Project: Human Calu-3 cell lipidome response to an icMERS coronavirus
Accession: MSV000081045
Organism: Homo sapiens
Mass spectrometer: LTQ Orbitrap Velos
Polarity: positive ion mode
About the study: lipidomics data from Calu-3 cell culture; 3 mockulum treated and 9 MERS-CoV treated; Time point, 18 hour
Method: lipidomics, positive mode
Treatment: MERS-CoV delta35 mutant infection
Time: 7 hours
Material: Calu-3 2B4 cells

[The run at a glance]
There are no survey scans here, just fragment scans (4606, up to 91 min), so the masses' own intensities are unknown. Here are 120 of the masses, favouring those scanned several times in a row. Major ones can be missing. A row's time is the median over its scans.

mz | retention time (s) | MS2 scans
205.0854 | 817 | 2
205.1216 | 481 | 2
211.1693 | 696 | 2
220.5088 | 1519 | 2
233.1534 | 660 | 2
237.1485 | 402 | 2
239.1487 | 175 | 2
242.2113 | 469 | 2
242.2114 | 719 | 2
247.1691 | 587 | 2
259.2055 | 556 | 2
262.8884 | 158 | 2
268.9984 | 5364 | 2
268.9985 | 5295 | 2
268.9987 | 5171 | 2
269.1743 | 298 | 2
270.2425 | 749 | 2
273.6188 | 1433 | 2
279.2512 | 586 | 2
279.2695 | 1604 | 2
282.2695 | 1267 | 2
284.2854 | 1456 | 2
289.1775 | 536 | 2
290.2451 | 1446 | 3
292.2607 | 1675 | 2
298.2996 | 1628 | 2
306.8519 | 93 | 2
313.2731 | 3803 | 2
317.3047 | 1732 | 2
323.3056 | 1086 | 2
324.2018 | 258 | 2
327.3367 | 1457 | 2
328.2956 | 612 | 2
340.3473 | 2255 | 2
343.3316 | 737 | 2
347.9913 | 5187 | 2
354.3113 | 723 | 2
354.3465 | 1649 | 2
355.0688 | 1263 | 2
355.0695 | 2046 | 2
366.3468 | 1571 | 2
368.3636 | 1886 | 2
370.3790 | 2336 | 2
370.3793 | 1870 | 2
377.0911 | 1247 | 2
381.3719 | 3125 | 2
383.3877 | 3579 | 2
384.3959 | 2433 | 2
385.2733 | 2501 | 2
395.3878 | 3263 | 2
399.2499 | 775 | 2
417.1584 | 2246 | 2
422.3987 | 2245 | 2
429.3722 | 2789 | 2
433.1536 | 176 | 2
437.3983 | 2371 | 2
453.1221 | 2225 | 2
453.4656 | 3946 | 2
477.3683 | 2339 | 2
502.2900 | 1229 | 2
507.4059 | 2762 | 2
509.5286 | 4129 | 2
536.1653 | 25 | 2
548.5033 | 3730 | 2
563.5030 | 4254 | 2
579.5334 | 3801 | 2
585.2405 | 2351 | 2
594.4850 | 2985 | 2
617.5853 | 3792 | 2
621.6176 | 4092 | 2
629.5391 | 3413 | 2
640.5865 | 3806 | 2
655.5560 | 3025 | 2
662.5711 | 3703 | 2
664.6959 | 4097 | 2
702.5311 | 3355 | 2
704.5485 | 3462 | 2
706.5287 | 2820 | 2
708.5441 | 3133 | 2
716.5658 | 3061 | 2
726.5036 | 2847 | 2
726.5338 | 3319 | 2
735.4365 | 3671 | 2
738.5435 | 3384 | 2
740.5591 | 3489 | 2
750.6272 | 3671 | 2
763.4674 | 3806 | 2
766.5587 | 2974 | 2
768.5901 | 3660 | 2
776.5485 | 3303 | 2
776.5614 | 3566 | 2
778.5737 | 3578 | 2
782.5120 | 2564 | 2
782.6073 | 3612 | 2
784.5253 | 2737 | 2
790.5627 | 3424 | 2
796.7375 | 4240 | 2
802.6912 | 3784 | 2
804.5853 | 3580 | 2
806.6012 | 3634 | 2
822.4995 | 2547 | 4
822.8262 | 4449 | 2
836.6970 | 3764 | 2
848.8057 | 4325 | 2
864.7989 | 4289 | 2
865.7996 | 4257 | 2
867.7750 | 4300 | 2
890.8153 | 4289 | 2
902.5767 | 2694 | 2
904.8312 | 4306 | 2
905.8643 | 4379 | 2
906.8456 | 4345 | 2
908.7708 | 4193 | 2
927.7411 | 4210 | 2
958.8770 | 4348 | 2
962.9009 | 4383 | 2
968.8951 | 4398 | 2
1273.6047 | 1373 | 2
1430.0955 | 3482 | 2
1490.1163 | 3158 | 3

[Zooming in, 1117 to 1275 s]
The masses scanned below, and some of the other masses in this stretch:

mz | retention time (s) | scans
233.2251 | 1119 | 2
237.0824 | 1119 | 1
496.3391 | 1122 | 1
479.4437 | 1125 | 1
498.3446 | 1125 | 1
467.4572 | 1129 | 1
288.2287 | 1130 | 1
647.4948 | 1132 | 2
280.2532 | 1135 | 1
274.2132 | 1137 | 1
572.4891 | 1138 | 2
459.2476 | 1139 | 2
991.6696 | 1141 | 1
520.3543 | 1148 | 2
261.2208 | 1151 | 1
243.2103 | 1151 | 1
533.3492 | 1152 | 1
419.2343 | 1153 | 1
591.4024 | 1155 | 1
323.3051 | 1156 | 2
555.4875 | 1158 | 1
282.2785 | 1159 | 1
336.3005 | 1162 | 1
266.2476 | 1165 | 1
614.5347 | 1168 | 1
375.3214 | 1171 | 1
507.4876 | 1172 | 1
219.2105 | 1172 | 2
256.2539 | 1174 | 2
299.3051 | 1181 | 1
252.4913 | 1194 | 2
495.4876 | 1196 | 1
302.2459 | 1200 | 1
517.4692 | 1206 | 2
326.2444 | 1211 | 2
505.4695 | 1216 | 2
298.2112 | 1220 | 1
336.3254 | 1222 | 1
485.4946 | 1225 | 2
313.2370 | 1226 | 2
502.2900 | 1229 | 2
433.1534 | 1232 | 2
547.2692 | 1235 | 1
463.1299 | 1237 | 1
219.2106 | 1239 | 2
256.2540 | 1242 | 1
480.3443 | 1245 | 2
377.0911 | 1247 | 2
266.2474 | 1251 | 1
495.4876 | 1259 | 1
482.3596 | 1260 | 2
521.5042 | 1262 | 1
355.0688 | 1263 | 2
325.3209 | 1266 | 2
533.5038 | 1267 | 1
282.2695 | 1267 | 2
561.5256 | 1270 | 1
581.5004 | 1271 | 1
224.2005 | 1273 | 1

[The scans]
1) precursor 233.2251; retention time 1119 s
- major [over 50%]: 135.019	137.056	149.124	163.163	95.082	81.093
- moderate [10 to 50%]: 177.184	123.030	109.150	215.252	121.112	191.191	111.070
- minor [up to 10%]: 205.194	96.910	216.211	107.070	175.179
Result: Ion formula C17H29+; adduct and structure open. A better scan would help confirm this. Much of the strong signal is not assigned to this ion.

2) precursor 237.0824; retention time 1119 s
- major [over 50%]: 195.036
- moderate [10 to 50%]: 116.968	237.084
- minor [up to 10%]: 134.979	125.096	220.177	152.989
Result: Reads as inorganic or metal-containing ion.

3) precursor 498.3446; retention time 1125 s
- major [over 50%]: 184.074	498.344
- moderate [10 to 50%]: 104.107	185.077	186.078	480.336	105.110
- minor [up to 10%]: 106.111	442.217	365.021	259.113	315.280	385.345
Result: Mass differences fit H2O to 480.336. Low-mass fragments fit 104.107 C5H14NO+. No formula scored well. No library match.

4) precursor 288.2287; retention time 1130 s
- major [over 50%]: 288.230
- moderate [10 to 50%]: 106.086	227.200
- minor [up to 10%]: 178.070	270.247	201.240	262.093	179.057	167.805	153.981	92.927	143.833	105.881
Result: Best ion formula, uncertain: C17H31NNaO+. Another ion of the same compound would help confirm this.

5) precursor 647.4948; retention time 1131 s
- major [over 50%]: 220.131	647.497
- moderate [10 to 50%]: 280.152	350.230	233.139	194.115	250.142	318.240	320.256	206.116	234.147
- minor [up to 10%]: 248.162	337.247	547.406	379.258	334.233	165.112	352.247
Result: Likely formula C36H68N2O6 ([M+Na]+, ion C36H68N2NaO6+).
Annotated peaks:
- 194.115 = C9H17NNaO2+
- 206.116 = C10H17NNaO2+
- 220.131 = C11H19NNaO2+
- 233.139 = C11H21O5+
- 234.147 = C12H21NNaO2+
- 248.162 = C13H23NNaO2+
- 250.142 = C12H21NNaO3+
- 280.152 = C13H23NNaO4+
- 318.240 = C18H33NNaO2+
- 320.256 = C18H35NNaO2+
- 337.247 = C17H34N2NaO3+
- 350.230 = C18H33NNaO4+
- 547.406 = C30H56N2NaO5+
- 647.497 = precursor

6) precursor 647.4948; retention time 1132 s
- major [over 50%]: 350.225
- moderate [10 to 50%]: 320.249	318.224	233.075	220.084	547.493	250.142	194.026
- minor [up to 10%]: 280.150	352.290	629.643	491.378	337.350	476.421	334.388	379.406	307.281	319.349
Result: Likely formula C36H68N2O6 ([M+Na]+, ion C36H68N2NaO6+). A better scan would help confirm this.
Annotated peaks:
- 220.084 = C11H12N2O3+•
- 233.075 = C6H14N2NaO6+
- 320.249 = C24H32+•
- 350.225 = C24H30O2+•
- 547.493 = C32H67O6+

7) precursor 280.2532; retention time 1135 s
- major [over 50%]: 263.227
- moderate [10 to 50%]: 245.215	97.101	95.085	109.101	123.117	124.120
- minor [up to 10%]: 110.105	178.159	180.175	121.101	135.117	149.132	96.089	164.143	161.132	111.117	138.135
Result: Mass differences fit NH3 to 263.227. No formula scored well. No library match.

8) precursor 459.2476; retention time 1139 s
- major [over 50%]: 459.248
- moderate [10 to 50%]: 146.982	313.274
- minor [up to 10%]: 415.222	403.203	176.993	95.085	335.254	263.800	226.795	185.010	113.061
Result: Tentatively C=COP(=O)(O)OCC(O)COC(=O)CCCCCCCCCCCCCCC or a related isomer (C21H41O7P, [M+Na]+). Likely class: Glycerophospholipids.
Annotated peaks:
- 146.982 = C2H5NaO4P+
- 313.274 = C19H37O3+
- 415.222 = C19H37NaO6P+ (C2H4O lost)
- 459.248 = precursor
Candidates for C21H41O7P [M+Na]+, with the chance of each:
- C=COP(=O)(O)OCC(O)COC(=O)CCCCCCCCCCCCCCC, p=25%
- CCCCCCCCCCCCCCCC(=O)OCC(O)COP1(=O)OCCO1 (in silico), p=10%
- not listed, p=65%

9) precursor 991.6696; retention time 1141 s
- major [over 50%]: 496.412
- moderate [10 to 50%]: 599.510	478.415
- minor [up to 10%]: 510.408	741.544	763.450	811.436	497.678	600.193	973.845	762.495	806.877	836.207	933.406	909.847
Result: Ion formula C48H101N2O14P2+; adduct and structure open. A better scan would help confirm this.
Annotated peaks:
- 496.412 = C26H59NO5P+

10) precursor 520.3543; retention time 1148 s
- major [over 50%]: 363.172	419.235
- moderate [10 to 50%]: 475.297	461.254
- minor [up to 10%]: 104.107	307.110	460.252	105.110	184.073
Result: [M+NH4]+ of C30H47O4P; best candidate, uncertain: bis(2,4-ditert-butylphenyl) ethyl phosphate, CCOP(=O)(Oc1ccc(C(C)(C)C)cc1C(C)(C)C)Oc1ccc(C(C)(C)C)cc1C(C)(C)C.
Annotated peaks:
- 307.110 = C16H20O4P+
- 363.172 = C20H28O4P+
- 419.235 = C24H36O4P+
- 475.297 = C28H44O4P+ (C2H7N lost)
Candidates for C30H47O4P [M+NH4]+, with the chance of each:
- bis(2,4-ditert-butylphenyl) ethyl phosphate, CCOP(=O)(Oc1ccc(C(C)(C)C)cc1C(C)(C)C)Oc1ccc(C(C)(C)C)cc1C(C)(C)C, p=63%
- not listed, p=37%

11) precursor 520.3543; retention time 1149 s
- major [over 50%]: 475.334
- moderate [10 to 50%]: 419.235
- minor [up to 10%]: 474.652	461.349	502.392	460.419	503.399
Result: [M+NH4]+ of C30H47O4P; best candidate, uncertain: bis(2,4-ditert-butylphenyl) ethyl phosphate, CCOP(=O)(Oc1ccc(C(C)(C)C)cc1C(C)(C)C)Oc1ccc(C(C)(C)C)cc1C(C)(C)C. A better scan would help confirm this.
Annotated peaks:
- 419.235 = C24H36O4P+
- 475.334 = C29H48O3P+ (CH3NO lost)
Candidates for C30H47O4P [M+NH4]+, with the chance of each:
- bis(2,4-ditert-butylphenyl) ethyl phosphate, CCOP(=O)(Oc1ccc(C(C)(C)C)cc1C(C)(C)C)Oc1ccc(C(C)(C)C)cc1C(C)(C)C, p=58%
- not listed, p=42%

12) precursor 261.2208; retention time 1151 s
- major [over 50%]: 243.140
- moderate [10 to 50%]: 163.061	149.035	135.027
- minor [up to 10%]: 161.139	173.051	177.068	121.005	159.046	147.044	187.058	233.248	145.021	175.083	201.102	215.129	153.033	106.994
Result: Best ion formula, uncertain: C18H29O+. A better scan would help confirm this. Much of the strong signal is not assigned to this ion.

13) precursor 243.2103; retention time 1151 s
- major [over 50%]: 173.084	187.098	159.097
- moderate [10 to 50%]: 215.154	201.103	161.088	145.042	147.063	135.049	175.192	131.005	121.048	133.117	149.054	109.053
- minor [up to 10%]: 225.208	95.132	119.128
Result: Ion formula C18H27+; adduct and structure open. A better scan would help confirm this. Much of the strong signal is not assigned to this ion.

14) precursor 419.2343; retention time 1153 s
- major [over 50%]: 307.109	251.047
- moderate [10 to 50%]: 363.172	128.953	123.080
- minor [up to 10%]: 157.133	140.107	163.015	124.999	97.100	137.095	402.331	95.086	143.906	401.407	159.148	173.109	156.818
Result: Likely formula C24H35O4P ([M+H]+, ion C24H36O4P+).
Annotated peaks:
- 123.080 = C8H11O+
- 163.015 = C5H8O4P+
- 251.047 = C12H12O4P+
- 307.109 = C16H20O4P+
- 363.172 = C20H28O4P+ (C4H8 lost)
Candidates for C24H35O4P [M+H]+, with the chance of each:
- CC(C)(C)c1ccc(OP(=O)(O)Oc2ccccc2C(C)(C)C)c(C(C)(C)C)c1, p=8%
- CCCCOP(=O)(Oc1ccc(C(C)(C)C)cc1)Oc1ccc(C(C)(C)C)cc1 (in silico), p=3%
- CC(C)(C)c1cc(C(C)(C)C)c(OP(=O)(O)Oc2ccccc2)c(C(C)(C)C)c1 (in silico), p=3%
- not listed, p=86%

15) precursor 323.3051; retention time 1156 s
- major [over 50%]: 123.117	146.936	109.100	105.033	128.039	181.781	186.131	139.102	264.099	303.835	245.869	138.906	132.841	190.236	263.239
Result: Best ion formula, uncertain: C20H39N2O+.

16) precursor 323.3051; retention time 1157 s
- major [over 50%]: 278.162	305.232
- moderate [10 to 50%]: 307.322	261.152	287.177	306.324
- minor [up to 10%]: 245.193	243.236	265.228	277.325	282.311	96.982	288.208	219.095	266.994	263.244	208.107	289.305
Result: Best ion formula, uncertain: C20H39N2O+. A better scan would help confirm this. Much of the strong signal is not assigned to this ion.

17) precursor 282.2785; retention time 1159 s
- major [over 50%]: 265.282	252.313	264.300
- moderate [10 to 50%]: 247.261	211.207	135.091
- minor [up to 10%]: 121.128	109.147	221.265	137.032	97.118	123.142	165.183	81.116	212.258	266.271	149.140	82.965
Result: Ion formula C18H36NO+; adduct and structure open. A better scan would help confirm this. Much of the strong signal is not assigned to this ion.

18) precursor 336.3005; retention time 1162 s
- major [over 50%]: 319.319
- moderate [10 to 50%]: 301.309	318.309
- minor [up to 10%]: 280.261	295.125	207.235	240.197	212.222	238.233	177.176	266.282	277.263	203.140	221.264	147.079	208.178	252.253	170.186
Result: Best ion formula, uncertain: C20H38N3O+. A better scan would help confirm this. Much of the strong signal is not assigned to this ion.

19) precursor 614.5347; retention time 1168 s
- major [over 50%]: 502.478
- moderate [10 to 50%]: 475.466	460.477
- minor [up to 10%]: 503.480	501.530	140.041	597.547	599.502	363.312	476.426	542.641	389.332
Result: Best ion formula, uncertain: C36H72NO6+. A better scan would help confirm this.

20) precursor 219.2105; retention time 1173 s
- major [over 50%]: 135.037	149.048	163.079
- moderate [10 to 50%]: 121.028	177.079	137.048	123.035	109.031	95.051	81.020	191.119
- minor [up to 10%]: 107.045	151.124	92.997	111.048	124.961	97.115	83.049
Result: Ion formula C16H27+; adduct and structure open. A better scan would help confirm this. Much of the strong signal is not assigned to this ion.

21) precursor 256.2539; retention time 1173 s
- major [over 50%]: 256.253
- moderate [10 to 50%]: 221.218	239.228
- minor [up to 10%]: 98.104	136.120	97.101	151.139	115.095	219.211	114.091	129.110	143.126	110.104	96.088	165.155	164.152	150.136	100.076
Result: Mass differences fit NH3 to 239.228, H2O + NH3 to 221.218. No formula scored well. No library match.

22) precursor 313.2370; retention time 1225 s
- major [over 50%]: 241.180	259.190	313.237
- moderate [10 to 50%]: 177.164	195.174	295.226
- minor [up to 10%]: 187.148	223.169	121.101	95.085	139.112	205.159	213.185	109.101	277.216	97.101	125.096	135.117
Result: Best ion formula, uncertain: C18H33O4+.
Annotated peaks:
- 95.085 = C7H11+
- 121.101 = C9H13+
- 177.164 = C13H21+
- 195.174 = C13H23O+
- 223.169 = C14H23O2+ (C4H10O2 lost)
- 241.180 = C14H25O3+ (C4H8O lost)
- 259.190 = C14H27O4+ (C4H6 lost)
- 295.226 = C18H31O3+ (H2O lost)
- 313.237 = precursor
Candidates for C18H32O4 [M+H]+, with the chance of each:
- 1,6-dioxacycloicosane-7,20-dione, O=C1CCCCCCCCCCCCC(=O)OCCCCO1, p=38%
- not listed, p=62%

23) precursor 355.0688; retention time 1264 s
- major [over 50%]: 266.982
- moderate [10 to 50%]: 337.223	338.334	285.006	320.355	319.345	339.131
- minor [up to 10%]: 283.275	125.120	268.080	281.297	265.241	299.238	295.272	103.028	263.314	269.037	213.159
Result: Reads as siloxane background ion. A better scan would help confirm this.

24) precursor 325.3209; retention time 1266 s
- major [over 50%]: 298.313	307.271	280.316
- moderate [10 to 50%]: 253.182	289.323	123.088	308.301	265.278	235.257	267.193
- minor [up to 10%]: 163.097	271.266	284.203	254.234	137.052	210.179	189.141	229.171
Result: Best ion formula, uncertain: C20H41N2O+. A better scan would help confirm this.

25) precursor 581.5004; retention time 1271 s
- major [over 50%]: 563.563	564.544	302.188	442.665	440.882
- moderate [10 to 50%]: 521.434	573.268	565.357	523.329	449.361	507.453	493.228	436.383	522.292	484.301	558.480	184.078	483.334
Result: Best ion formula, uncertain: C36H66N2NaO2+. Another ion of the same compound would help confirm this.

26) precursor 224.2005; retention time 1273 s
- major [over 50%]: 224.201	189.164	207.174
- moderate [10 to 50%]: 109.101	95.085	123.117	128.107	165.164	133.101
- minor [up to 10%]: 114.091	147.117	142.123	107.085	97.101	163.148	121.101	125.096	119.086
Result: Tentatively the lipid FA 14:2 amide (C14H25NO, [M+H]+).
Annotated peaks:
- 95.085 = C7H11+
- 97.101 = C7H13+
- 107.085 = C8H11+
- 109.101 = C8H13+
- 114.091 = C6H12NO+
- 119.086 = C9H11+
- 121.101 = C9H13+
- 123.117 = C9H15+
- 125.096 = C8H13O+ (C6H13N lost)
- 128.107 = C7H14NO+ (C7H12 lost)
- 142.123 = C8H16NO+ (C6H10 lost)
- 147.117 = C11H15+
- 163.148 = C12H19+ (C2H7NO lost)
- 165.164 = C12H21+ (C2H5NO lost)
- 189.164 = C14H21+ (H2O + NH3 lost)
- 207.174 = C14H23O+ (NH3 lost)
- 224.201 = precursor

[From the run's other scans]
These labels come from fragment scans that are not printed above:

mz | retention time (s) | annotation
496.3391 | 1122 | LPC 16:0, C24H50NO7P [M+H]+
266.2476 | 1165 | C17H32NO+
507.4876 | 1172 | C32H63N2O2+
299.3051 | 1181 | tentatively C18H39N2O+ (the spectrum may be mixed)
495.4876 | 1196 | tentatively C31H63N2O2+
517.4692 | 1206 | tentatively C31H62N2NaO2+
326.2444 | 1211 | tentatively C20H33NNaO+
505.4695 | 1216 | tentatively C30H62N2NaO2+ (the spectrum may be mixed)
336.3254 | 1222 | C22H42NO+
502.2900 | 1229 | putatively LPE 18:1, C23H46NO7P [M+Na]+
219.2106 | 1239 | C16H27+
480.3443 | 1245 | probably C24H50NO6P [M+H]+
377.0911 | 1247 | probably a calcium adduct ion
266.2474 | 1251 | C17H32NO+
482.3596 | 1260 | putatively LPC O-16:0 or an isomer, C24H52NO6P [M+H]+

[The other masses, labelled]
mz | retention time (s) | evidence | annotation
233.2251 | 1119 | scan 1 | probably C17H29+ (the spectrum may be mixed)
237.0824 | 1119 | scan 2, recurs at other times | probably an inorganic or metal-containing ion (perhaps background, or a peak's tail)
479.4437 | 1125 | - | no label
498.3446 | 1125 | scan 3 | no label
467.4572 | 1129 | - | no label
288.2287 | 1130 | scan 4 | tentatively C17H31NNaO+
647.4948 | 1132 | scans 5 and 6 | probably C36H68N2O6 [M+Na]+
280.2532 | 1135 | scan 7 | no label
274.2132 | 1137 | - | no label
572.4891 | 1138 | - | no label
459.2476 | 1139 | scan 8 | tentatively C=COP(=O)(O)OCC(O)COC(=O)CCCCCCCCCCCCCCC or an isomer, C21H41O7P [M+Na]+
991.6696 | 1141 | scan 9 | probably C48H101N2O14P2+
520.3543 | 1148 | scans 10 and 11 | tentatively bis(2,4-ditert-butylphenyl) ethyl phosphate, C30H47O4P [M+NH4]+, usually a lab contaminant
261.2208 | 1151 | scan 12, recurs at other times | tentatively C18H29O+ (the spectrum may be mixed) (perhaps background, or a peak's tail)
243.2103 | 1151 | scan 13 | probably C18H27+ (the spectrum may be mixed)
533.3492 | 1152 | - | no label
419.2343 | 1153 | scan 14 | probably C24H35O4P [M+H]+
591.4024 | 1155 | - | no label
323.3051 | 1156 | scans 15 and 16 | tentatively C20H39N2O+
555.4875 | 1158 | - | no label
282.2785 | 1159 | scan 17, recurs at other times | probably C18H36NO+ (the spectrum may be mixed) (perhaps background, or a peak's tail)
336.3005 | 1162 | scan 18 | tentatively C20H38N3O+ (the spectrum may be mixed)
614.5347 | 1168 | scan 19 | tentatively C36H72NO6+
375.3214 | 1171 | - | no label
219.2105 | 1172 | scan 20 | probably C16H27+ (the spectrum may be mixed)
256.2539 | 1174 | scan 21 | no label
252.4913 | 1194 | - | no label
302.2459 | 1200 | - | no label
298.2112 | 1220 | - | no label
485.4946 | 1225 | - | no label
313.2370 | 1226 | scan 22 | tentatively C18H33O4+
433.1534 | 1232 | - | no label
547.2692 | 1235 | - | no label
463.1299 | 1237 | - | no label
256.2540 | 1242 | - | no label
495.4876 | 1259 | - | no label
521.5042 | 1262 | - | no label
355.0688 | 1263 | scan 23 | probably a siloxane background ion
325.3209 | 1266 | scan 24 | tentatively C20H41N2O+
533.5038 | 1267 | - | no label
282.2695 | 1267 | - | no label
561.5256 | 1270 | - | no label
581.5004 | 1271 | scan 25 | tentatively C36H66N2NaO2+
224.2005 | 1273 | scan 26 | tentatively FA 14:2 amide, C14H25NO [M+H]+